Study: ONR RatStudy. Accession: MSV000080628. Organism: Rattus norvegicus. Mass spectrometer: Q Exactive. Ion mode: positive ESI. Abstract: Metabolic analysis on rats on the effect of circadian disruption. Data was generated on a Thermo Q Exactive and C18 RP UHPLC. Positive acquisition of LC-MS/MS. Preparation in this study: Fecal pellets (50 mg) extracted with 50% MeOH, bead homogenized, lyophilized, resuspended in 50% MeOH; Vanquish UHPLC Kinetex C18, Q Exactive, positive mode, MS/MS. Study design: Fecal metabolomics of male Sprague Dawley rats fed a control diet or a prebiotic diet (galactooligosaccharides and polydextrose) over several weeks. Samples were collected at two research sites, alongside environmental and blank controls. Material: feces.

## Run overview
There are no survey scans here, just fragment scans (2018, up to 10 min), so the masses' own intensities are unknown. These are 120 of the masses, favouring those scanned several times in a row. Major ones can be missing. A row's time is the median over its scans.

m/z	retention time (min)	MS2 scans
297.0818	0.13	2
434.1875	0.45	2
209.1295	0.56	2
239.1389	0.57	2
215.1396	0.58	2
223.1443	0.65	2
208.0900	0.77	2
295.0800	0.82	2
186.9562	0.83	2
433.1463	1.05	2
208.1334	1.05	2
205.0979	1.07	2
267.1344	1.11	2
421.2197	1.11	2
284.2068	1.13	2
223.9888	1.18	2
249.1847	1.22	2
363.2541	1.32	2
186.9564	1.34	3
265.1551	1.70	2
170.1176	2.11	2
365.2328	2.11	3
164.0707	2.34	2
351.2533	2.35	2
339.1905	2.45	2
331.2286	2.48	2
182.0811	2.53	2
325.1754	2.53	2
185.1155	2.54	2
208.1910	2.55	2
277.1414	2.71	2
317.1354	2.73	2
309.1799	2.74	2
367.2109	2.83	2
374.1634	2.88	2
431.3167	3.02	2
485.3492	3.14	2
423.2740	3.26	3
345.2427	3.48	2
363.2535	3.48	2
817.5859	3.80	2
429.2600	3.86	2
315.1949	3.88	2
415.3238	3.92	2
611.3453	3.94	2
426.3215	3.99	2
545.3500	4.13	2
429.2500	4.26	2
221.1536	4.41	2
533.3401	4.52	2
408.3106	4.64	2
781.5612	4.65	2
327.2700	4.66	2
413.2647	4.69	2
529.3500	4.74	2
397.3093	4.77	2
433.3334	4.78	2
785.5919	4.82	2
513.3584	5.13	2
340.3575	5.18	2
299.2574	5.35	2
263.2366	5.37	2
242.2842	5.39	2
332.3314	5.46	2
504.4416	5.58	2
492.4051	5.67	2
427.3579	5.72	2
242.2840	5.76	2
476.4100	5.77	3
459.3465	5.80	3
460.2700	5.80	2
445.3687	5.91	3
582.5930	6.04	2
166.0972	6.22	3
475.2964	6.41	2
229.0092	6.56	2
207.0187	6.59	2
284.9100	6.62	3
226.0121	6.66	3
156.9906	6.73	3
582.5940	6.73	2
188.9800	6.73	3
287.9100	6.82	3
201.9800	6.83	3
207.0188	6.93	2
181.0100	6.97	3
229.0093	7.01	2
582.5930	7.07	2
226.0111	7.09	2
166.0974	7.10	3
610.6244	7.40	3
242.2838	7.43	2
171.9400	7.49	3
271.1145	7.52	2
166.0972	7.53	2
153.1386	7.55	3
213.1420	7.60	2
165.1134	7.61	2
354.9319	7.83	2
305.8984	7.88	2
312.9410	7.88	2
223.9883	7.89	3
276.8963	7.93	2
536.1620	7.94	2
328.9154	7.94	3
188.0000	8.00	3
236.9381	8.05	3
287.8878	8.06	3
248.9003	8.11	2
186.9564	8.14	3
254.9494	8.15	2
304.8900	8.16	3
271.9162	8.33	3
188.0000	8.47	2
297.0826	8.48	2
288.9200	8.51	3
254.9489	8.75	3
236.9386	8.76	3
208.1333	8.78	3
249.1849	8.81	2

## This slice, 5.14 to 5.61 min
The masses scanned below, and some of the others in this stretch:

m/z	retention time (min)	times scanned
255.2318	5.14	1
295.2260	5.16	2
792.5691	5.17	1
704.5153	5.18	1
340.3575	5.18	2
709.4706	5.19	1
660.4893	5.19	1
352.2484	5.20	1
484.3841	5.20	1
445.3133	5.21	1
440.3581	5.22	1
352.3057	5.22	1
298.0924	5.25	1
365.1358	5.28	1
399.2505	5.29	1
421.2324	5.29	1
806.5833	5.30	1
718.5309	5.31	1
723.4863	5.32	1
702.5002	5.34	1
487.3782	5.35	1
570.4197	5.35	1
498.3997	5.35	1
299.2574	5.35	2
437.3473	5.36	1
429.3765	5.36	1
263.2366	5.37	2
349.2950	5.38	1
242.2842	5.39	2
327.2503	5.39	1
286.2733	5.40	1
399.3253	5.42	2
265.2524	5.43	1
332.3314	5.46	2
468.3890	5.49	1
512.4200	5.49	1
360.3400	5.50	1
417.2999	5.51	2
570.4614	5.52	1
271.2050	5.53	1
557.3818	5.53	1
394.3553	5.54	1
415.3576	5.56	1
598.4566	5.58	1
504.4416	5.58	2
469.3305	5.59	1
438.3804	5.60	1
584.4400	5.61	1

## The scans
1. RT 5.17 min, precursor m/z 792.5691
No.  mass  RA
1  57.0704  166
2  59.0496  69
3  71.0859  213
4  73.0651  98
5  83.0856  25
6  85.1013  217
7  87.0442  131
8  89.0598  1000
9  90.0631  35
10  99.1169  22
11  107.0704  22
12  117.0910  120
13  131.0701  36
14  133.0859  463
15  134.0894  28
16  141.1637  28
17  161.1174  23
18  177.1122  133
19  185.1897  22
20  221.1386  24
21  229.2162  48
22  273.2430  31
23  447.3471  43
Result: [M+NH4]+ of C38H78O15; probably CCCCCCCCCCOCCOCCOCCOCCOCCOCCOCCOCCOCCOCCOCCOCCOCCOCCO or a near isomer.
Peak assignments:
- 229.2162 = C14H29O2+
- 177.1122 = C8H17O4+
- 133.0859 = C6H13O3+
- 117.0910 = C6H13O2+
- 89.0598 = C4H9O2+
- 87.0442 = C4H7O2+
- 85.1013 = C6H13+
- 73.0651 = C4H9O+
- 71.0859 = C5H11+
- 59.0496 = C3H7O+
- 57.0704 = C4H9+

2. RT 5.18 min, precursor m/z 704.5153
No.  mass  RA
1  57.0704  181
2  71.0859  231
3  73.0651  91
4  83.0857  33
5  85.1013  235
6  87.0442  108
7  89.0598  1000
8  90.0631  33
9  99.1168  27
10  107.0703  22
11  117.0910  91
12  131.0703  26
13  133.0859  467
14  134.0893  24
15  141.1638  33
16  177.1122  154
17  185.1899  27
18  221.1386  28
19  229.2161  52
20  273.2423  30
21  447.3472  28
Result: Tentatively CCCCCCCCCCOCCOCCOCCOCCOCCOCCOCCOCCOCCOCCOCCOCCO or a related isomer (C34H70O13, [M+NH4]+).
Peak assignments:
- 229.2161 = C14H29O2+
- 177.1122 = C8H17O4+
- 133.0859 = C6H13O3+
- 117.0910 = C6H13O2+
- 89.0598 = C4H9O2+
- 87.0442 = C4H7O2+
- 85.1013 = C6H13+
- 73.0651 = C4H9O+
- 71.0859 = C5H11+
- 57.0704 = C4H9+

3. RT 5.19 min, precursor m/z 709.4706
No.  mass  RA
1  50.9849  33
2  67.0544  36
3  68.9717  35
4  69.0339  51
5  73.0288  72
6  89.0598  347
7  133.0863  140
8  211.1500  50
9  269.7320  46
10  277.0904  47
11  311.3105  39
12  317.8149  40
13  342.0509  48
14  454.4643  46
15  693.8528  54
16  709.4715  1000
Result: Elutes with scan 2, and together they fit one molecule, C34H70O13, as [M+NH4]+ there and [M+Na]+ here. That would make the ion C34H70NaO13+.
Peak assignments:
- 709.4715 = precursor
- 133.0863 = C6H13O3+
- 89.0598 = C4H9O2+
- 73.0288 = C3H5O2+
- 69.0339 = C4H5O+
- 67.0544 = C5H7+

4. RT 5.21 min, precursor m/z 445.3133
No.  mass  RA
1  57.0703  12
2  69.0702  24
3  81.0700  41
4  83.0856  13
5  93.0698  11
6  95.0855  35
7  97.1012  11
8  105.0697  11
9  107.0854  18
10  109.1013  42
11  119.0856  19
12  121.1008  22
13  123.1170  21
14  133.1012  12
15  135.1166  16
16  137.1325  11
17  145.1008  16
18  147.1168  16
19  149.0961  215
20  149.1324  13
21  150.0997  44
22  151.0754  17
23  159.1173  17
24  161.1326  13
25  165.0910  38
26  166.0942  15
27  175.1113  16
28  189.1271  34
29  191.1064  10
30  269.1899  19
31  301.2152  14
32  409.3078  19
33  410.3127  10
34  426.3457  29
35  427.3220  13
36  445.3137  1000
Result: Likely formula C22H46O7 ([M+Na]+, ion C22H46NaO7+). Another ion of the same compound would help confirm this.
Peak assignments:
- 445.3137 = precursor
- 191.1064 = C12H15O2+
- 189.1271 = C13H17O+
- 175.1113 = C12H15O+
- 165.0910 = C10H13O2+
- 161.1326 = C12H17+
- 159.1173 = C12H15+
- 151.0754 = C9H11O2+
- 149.1324 = C11H17+
- 149.0961 = C10H13O+
- 147.1168 = C11H15+
- 145.1008 = C11H13+
- 137.1325 = C10H17+
- 135.1166 = C10H15+
- 133.1012 = C10H13+
- 123.1170 = C9H15+
- 121.1008 = C9H13+
- 119.0856 = C9H11+
- 109.1013 = C8H13+
- 107.0854 = C8H11+
- 105.0697 = C8H9+
- 97.1012 = C7H13+
- 95.0855 = C7H11+
- 93.0698 = C7H9+
- 83.0856 = C6H11+
- 81.0700 = C6H9+
- 69.0702 = C5H9+
- 57.0703 = C4H9+

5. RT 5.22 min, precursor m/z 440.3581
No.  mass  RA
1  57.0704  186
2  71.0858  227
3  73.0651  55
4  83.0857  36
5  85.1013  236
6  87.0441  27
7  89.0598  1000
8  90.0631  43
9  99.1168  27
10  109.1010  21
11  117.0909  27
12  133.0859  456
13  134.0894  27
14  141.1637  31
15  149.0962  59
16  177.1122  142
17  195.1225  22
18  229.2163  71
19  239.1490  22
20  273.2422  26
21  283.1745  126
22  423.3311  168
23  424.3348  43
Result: Comes out with scan 4, and together they fit one molecule, C22H46O7, as [M+Na]+ there and [M+NH4]+ here. Tentatively CCCCCCCCCCOCCOCCOCCOCCOCCOCCO or a related isomer (C22H46O7, [M+NH4]+). Likely class: Organooxygen compounds.
Peak assignments:
- 423.3311 = C22H47O7+ (NH3 lost)
- 283.1745 = C12H27O7+
- 229.2163 = C14H29O2+
- 177.1122 = C8H17O4+
- 149.0962 = C10H13O+
- 133.0859 = C6H13O3+
- 89.0598 = C4H9O2+
- 85.1013 = C6H13+
- 73.0651 = C4H9O+
- 71.0858 = C5H11+
- 57.0704 = C4H9+

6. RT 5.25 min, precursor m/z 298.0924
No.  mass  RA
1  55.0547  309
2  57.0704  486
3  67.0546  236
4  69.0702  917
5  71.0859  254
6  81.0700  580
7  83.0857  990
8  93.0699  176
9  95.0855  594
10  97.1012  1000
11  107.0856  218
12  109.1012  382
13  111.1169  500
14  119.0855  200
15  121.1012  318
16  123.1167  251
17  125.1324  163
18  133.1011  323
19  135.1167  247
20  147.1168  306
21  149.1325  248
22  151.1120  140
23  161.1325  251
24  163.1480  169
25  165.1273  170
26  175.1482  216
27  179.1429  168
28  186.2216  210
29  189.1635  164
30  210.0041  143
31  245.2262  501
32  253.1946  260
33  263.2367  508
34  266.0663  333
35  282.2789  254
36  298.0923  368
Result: Precursor loses CH4O to 266.0663. Ranked ion formulas (unconfirmed): C13H16NO7+ 0.56. If right, neutral C13H15NO7, [M+H]+. If C13H16NO7+: fragment formulas: 266.0663 C12H12NO6+, 151.1120 C10H15O+, 147.1168 C11H15+, 135.1167 C10H15+, 133.1011 C10H13+, 121.1012 C9H13+, 119.0855 C9H11+, 109.1012 C8H13+, 107.0856 C8H11+, 97.1012 C7H13+, 95.0855 C7H11+, 93.0699 C7H9+, 83.0857 C6H11+, 81.0700 C6H9+, 71.0859 C5H11+, 69.0702 C5H9+, 67.0546 C5H7+, 57.0704 C4H9+, 55.0547 C4H7+. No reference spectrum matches.

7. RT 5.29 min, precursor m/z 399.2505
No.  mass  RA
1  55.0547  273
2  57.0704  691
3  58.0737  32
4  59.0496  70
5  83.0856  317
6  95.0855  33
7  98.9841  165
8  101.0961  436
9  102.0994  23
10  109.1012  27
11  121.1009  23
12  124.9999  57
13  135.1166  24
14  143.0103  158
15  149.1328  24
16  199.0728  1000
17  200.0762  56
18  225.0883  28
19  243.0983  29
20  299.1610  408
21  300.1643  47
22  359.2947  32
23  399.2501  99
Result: [M+H]+ of C18H39O7P: Tri(butoxyethyl)phosphate, CCCCOCCOP(=O)(OCCOCCCC)OCCOCCCC. Likely class: Organic phosphoric acids and derivatives.
Peak assignments:
- 399.2501 = precursor
- 299.1610 = C12H28O6P+
- 199.0728 = C6H16O5P+
- 143.0103 = C2H8O5P+
- 124.9999 = C2H6O4P+
- 101.0961 = C6H13O+
- 98.9841 = H4O4P+
- 83.0856 = C6H11+
- 59.0496 = C3H7O+
- 57.0704 = C4H9+
- 55.0547 = C4H7+
Ranked candidates for C18H39O7P [M+H]+:
- Tri(butoxyethyl)phosphate, CCCCOCCOP(=O)(OCCOCCCC)OCCOCCCC (0.97)
- something else (0.03)

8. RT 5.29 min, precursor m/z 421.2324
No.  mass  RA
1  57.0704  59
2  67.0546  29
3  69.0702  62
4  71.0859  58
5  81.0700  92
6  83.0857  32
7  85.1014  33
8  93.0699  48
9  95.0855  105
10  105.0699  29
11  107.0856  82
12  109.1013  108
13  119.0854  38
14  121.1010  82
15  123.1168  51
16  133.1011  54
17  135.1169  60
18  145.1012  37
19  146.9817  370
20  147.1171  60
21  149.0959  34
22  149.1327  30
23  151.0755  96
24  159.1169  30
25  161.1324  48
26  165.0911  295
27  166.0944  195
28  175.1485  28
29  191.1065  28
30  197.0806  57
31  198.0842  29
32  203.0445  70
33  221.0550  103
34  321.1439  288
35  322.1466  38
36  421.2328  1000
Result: Comes out with scan 7, and together they fit one molecule, C18H39O7P, as [M+H]+ there and [M+Na]+ here. [M+Na]+ of C18H39O7P: Tri(butoxyethyl)phosphate, CCCCOCCOP(=O)(OCCOCCCC)OCCOCCCC.
Peak assignments:
- 421.2328 = precursor
- 321.1439 = C12H27NaO6P+
- 221.0550 = C6H15NaO5P+
- 203.0445 = C6H13NaO4P+
- 197.0806 = C10H13O4+
- 191.1065 = C12H15O2+
- 175.1485 = C13H19+
- 165.0911 = C10H13O2+
- 161.1324 = C12H17+
- 159.1169 = C12H15+
- 151.0755 = C9H11O2+
- 149.1327 = C11H17+
- 149.0959 = C10H13O+
- 147.1171 = C11H15+
- 146.9817 = C2H5NaO4P+
- 145.1012 = C11H13+
- 135.1169 = C10H15+
- 133.1011 = C10H13+
- 123.1168 = C9H15+
- 121.1010 = C9H13+
- 119.0854 = C9H11+
- 109.1013 = C8H13+
- 107.0856 = C8H11+
- 105.0699 = C8H9+
- 95.0855 = C7H11+
- 93.0699 = C7H9+
- 85.1014 = C6H13+
- 83.0857 = C6H11+
- 81.0700 = C6H9+
- 71.0859 = C5H11+
- 69.0702 = C5H9+
- 67.0546 = C5H7+
- 57.0704 = C4H9+
Ranked candidates for C18H39O7P [M+Na]+:
- Tri(butoxyethyl)phosphate, CCCCOCCOP(=O)(OCCOCCCC)OCCOCCCC (1.00)
- something else (0.00)

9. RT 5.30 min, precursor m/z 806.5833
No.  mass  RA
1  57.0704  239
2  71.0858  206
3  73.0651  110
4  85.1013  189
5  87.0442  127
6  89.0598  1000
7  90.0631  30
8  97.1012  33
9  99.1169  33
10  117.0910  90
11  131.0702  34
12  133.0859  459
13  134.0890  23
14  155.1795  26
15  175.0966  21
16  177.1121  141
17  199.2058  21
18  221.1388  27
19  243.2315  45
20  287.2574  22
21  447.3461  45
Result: Tentatively CCCCCCCCCCCOCCOCCOCCOCCOCCOCCOCCOCCOCCOCCOCCOCCOCCOCCO or a related isomer (C39H80O15, [M+NH4]+).
Peak assignments:
- 243.2315 = C15H31O2+
- 177.1121 = C8H17O4+
- 133.0859 = C6H13O3+
- 117.0910 = C6H13O2+
- 89.0598 = C4H9O2+
- 87.0442 = C4H7O2+
- 85.1013 = C6H13+
- 73.0651 = C4H9O+
- 71.0858 = C5H11+
- 57.0704 = C4H9+
Ranked candidates for C39H80O15 [M+NH4]+:
- CCCCCCCCCCCOCCOCCOCCOCCOCCOCCOCCOCCOCCOCCOCCOCCOCCOCCO (0.38)
- something else (0.62)

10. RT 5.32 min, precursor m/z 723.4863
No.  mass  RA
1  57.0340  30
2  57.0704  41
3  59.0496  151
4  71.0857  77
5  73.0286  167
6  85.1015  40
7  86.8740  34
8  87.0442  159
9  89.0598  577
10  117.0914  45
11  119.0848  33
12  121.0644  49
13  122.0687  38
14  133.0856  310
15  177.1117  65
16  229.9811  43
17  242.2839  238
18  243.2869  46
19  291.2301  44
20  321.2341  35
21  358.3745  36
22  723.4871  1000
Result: Tentatively CCCCCCCCCCCOCCOCCOCCOCCOCCOCCOCCOCCOCCOCCOCCOCCO or a related isomer (C35H72O13, [M+Na]+). Likely class: Organooxygen compounds. Another ion of the same compound would help confirm this.
Peak assignments:
- 723.4871 = precursor
- 177.1117 = C8H17O4+
- 133.0856 = C6H13O3+
- 121.0644 = C8H9O+
- 119.0848 = C9H11+
- 117.0914 = C6H13O2+
- 89.0598 = C4H9O2+
- 87.0442 = C4H7O2+
- 85.1015 = C6H13+
- 73.0286 = C3H5O2+
- 71.0857 = C5H11+
- 59.0496 = C3H7O+
- 57.0704 = C4H9+
- 57.0340 = C3H5O+

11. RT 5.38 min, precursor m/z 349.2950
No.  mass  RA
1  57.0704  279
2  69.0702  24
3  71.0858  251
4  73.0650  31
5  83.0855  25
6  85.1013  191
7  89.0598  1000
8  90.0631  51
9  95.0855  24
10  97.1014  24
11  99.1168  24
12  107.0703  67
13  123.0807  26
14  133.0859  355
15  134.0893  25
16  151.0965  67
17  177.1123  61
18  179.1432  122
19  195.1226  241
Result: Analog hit: 3,6,9,12-Tetraoxatetracosan-1-ol | CCCCCCCCCCCCOCCOCCOCCOCCO | [M+H]+ | delta -14.0157 | -CH2. Formula C19H40O5, [M+H]+. Probably one CH2 fewer (demethylated form or lower homolog); the site is not known. The link is tentative.
Peak assignments:
- 195.1226 = C8H19O5+
- 151.0965 = C6H15O4+
- 107.0703 = C4H11O3+
- 99.1168 = C7H15+
- 97.1014 = C7H13+
- 85.1013 = C6H13+
- 83.0855 = C6H11+
- 73.0650 = C4H9O+
- 71.0858 = C5H11+
- 69.0702 = C5H9+
- 57.0704 = C4H9+

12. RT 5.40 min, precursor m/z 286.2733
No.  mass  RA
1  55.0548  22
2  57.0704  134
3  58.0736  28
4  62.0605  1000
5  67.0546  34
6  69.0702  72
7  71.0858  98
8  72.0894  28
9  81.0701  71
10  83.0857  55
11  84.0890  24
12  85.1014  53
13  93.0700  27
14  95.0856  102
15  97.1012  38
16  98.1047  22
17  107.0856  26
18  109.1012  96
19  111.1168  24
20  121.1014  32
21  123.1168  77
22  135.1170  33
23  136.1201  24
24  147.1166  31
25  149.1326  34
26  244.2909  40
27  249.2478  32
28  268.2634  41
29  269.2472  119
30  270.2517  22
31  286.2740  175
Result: N-acylethanolamine; NAE 15:0; C17H35NO2; [M+H]+.
Peak assignments:
- 286.2740 = precursor
- 269.2472 = C17H33O2+ (NH3 lost)
- 268.2634 = C17H34NO+ (H2O lost)
- 123.1168 = C9H15+
- 109.1012 = C8H13+
- 95.0856 = C7H11+
- 85.1014 = C6H13+
- 83.0857 = C6H11+
- 81.0701 = C6H9+
- 71.0858 = C5H11+
- 69.0702 = C5H9+
- 62.0605 = C2H8NO+
- 57.0704 = C4H9+

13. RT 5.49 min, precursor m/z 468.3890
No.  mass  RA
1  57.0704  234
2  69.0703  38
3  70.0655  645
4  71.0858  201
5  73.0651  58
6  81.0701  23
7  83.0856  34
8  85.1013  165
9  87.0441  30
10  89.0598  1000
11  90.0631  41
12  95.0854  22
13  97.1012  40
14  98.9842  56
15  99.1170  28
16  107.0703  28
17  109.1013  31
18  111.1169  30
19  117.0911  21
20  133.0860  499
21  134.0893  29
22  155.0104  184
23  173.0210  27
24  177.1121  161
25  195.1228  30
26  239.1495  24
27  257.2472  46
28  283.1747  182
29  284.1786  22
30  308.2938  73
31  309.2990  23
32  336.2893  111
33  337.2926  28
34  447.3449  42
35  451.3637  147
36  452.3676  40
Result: The ion is C24H54NO7+. Likely class: Organooxygen compounds.
Peak assignments:
- 451.3637 = C24H51O7+ (NH3 lost)
- 336.2893 = C21H38NO2+
- 283.1747 = C12H27O7+
- 257.2472 = C16H33O2+
- 97.1012 = C7H13+
- 85.1013 = C6H13+
- 73.0651 = C4H9O+
- 71.0858 = C5H11+
- 57.0704 = C4H9+

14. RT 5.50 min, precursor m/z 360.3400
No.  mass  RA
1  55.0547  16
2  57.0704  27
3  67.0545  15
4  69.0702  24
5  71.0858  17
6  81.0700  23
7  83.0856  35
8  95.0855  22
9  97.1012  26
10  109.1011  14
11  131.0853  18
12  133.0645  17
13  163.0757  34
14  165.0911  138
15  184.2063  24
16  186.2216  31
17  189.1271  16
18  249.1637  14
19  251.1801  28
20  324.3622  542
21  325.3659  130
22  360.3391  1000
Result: Precursor loses HCl to 324.3622. By mass alone: 83.0856 C6H11+. No formula scored well. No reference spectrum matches.

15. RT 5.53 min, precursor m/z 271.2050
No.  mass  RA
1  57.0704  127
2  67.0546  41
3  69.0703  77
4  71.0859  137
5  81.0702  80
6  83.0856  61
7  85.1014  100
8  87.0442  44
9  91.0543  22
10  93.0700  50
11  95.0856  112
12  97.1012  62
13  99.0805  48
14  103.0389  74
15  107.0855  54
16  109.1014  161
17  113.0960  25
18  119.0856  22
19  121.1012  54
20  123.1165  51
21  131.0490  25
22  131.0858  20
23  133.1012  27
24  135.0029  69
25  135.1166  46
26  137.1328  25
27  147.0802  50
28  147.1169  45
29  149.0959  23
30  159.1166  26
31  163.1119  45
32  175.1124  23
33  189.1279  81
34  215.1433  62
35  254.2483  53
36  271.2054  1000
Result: Best ion formula, uncertain: C19H27O+.
Peak assignments:
- 271.2054 = precursor
- 215.1433 = C15H19O+ (C4H8 lost)
- 189.1279 = C13H17O+ (C6H10 lost)
- 175.1124 = C12H15O+ (C7H12 lost)
- 163.1119 = C11H15O+
- 159.1166 = C12H15+
- 149.0959 = C10H13O+
- 147.1169 = C11H15+
- 147.0802 = C10H11O+
- 137.1328 = C10H17+
- 135.1166 = C10H15+
- 133.1012 = C10H13+
- 131.0858 = C10H11+
- 131.0490 = C9H7O+
- 123.1165 = C9H15+
- 121.1012 = C9H13+
- 119.0856 = C9H11+
- 113.0960 = C7H13O+
- 109.1014 = C8H13+
- 107.0855 = C8H11+
- 99.0805 = C6H11O+
- 97.1012 = C7H13+
- 95.0856 = C7H11+
- 93.0700 = C7H9+
- 91.0543 = C7H7+
- 85.1014 = C6H13+
- 83.0856 = C6H11+
- 81.0702 = C6H9+
- 71.0859 = C5H11+
- 69.0703 = C5H9+
- 67.0546 = C5H7+
- 57.0704 = C4H9+

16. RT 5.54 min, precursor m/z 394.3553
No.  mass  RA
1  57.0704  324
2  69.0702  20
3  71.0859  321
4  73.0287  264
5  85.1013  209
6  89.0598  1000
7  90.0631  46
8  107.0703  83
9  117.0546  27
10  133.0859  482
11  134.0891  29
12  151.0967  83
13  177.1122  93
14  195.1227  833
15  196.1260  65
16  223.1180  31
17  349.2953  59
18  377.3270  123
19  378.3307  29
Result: Likely formula C21H44O5 ([M+NH4]+, ion C21H48NO5+). Likely class: Organooxygen compounds.
Peak assignments:
- 377.3270 = C21H45O5+ (NH3 lost)
- 349.2953 = C19H41O5+ (C2H7N lost)
- 195.1227 = C8H19O5+
- 151.0967 = C6H15O4+
- 107.0703 = C4H11O3+
- 85.1013 = C6H13+
- 73.0287 = C3H5O2+
- 71.0859 = C5H11+
- 57.0704 = C4H9+

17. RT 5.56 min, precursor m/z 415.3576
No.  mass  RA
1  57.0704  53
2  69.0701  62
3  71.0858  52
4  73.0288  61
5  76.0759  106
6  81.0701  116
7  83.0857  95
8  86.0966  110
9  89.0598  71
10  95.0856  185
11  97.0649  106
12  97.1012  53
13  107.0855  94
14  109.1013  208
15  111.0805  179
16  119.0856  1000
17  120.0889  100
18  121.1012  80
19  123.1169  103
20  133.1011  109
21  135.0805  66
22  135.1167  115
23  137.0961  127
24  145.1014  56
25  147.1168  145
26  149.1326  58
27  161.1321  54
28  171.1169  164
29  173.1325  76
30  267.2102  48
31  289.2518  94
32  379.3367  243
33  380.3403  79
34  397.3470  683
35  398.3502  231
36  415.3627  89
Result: Precursor ion composition C28H47O2+; no structure assigned.
Peak assignments:
- 397.3470 = C28H45O+ (H2O lost)
- 379.3367 = C28H43+ (2 H2O lost)
- 289.2518 = C20H33O+
- 173.1325 = C13H17+
- 171.1169 = C13H15+
- 161.1321 = C12H17+
- 149.1326 = C11H17+
- 147.1168 = C11H15+
- 145.1014 = C11H13+
- 137.0961 = C9H13O+
- 135.1167 = C10H15+
- 135.0805 = C9H11O+
- 133.1011 = C10H13+
- 123.1169 = C9H15+
- 121.1012 = C9H13+
- 119.0856 = C9H11+
- 111.0805 = C7H11O+
- 109.1013 = C8H13+
- 107.0855 = C8H11+
- 97.1012 = C7H13+
- 97.0649 = C6H9O+
- 95.0856 = C7H11+
- 83.0857 = C6H11+
- 81.0701 = C6H9+
- 73.0288 = C3H5O2+
- 71.0858 = C5H11+
- 69.0701 = C5H9+
- 57.0704 = C4H9+

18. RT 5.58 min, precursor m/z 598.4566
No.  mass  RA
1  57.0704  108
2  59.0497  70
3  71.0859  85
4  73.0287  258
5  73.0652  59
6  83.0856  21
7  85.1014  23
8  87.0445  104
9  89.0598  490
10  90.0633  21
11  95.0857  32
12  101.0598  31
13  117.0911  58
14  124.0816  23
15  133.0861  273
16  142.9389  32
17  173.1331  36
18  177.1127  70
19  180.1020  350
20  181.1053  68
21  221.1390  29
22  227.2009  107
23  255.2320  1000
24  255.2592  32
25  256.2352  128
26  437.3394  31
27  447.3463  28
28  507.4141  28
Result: The ion is C30H64NO10+.
Peak assignments:
- 255.2320 = C16H31O2+
- 227.2009 = C14H27O2+
- 180.1020 = C10H14NO2+
- 177.1127 = C8H17O4+
- 133.0861 = C6H13O3+
- 117.0911 = C6H13O2+
- 89.0598 = C4H9O2+
- 87.0445 = C4H7O2+
- 73.0652 = C4H9O+
- 73.0287 = C3H5O2+
- 71.0859 = C5H11+
- 59.0497 = C3H7O+
- 57.0704 = C4H9+

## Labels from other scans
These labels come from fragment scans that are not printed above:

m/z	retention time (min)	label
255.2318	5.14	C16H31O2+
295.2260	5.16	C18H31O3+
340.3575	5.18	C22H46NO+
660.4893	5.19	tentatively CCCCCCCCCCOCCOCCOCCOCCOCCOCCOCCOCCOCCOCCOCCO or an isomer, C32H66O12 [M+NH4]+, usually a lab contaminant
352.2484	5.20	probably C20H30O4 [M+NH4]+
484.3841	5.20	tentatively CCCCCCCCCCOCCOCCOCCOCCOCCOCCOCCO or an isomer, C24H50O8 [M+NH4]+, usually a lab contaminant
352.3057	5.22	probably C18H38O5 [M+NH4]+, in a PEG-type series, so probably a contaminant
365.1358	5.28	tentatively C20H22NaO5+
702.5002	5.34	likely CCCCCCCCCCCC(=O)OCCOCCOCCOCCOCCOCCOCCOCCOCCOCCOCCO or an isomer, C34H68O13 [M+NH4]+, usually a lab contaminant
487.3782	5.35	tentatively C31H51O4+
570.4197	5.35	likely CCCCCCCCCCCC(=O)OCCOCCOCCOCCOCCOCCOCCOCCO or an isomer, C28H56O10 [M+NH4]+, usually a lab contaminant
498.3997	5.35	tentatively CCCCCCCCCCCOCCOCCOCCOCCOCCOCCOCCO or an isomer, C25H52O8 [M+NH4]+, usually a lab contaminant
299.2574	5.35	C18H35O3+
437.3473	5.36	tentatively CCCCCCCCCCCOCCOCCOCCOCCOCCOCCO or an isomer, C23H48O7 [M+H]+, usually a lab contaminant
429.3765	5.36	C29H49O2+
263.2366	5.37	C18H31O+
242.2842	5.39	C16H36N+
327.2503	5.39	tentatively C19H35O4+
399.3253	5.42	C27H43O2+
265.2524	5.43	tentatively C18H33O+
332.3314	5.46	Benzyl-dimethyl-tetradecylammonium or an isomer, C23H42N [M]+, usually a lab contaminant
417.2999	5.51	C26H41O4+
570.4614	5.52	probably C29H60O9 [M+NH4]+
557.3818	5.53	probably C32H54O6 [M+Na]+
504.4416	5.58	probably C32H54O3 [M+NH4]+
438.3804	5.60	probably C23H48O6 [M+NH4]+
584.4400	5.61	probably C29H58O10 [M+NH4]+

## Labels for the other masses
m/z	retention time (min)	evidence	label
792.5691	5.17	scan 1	likely CCCCCCCCCCOCCOCCOCCOCCOCCOCCOCCOCCOCCOCCOCCOCCOCCOCCO or an isomer, C38H78O15 [M+NH4]+, usually a lab contaminant
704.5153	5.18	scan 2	tentatively CCCCCCCCCCOCCOCCOCCOCCOCCOCCOCCOCCOCCOCCOCCOCCO or an isomer, C34H70O13 [M+NH4]+, usually a lab contaminant
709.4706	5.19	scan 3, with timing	probably [M+Na]+ of the molecule that gives 704.5153 (C34H70O13), usually a lab contaminant
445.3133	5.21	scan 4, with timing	probably [M+Na]+ of the molecule that gives 440.3581 (tentatively CCCCCCCCCCOCCOCCOCCOCCOCCOCCO or an isomer), usually a lab contaminant
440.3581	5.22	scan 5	tentatively CCCCCCCCCCOCCOCCOCCOCCOCCOCCO or an isomer, C22H46O7 [M+NH4]+, usually a lab contaminant
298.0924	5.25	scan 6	unknown
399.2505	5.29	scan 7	Tri(butoxyethyl)phosphate, C18H39O7P [M+H]+, usually a lab contaminant
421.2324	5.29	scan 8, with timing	probably [M+Na]+ of the molecule that gives 399.2505 (Tri(butoxyethyl)phosphate), usually a lab contaminant
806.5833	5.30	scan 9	tentatively CCCCCCCCCCCOCCOCCOCCOCCOCCOCCOCCOCCOCCOCCOCCOCCOCCOCCO or an isomer, C39H80O15 [M+NH4]+, usually a lab contaminant
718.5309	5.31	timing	probably [M+NH4]+ of the molecule that gives 723.4863 (C35H72O13), usually a lab contaminant
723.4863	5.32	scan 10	tentatively CCCCCCCCCCCOCCOCCOCCOCCOCCOCCOCCOCCOCCOCCOCCOCCO or an isomer, C35H72O13 [M+Na]+, usually a lab contaminant
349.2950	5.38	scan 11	probably C19H40O5 [M+H]+
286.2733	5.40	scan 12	NAE 15:0, C17H35NO2 [M+H]+
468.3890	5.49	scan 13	C24H54NO7+
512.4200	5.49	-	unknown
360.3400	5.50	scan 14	unknown
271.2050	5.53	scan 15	tentatively C19H27O+
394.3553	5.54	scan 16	probably C21H44O5 [M+NH4]+
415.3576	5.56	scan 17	C28H47O2+
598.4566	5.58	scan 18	C30H64NO10+
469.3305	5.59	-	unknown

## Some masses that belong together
- At 5.18 min, 2 masses probably come from one molecule, tentatively CCCCCCCCCCOCCOCCOCCOCCOCCOCCOCCOCCOCCOCCOCCOCCO or an isomer (C34H70O13), usually a lab contaminant: 704.5153 [M+NH4]+ and 709.4706 [M+Na]+.
- At 5.22 min, 2 masses probably come from one molecule, tentatively CCCCCCCCCCOCCOCCOCCOCCOCCOCCO or an isomer (C22H46O7), usually a lab contaminant: 440.3581 [M+NH4]+ and 445.3133 [M+Na]+.
- At 5.29 min, 2 masses probably come from one molecule, Tri(butoxyethyl)phosphate (C18H39O7P), usually a lab contaminant: 399.2505 [M+H]+ and 421.2324 [M+Na]+.
- At 5.32 min, 2 masses probably come from one molecule, tentatively CCCCCCCCCCCOCCOCCOCCOCCOCCOCCOCCOCCOCCOCCOCCOCCO or an isomer (C35H72O13), usually a lab contaminant: 723.4863 [M+Na]+ and 718.5309 [M+NH4]+.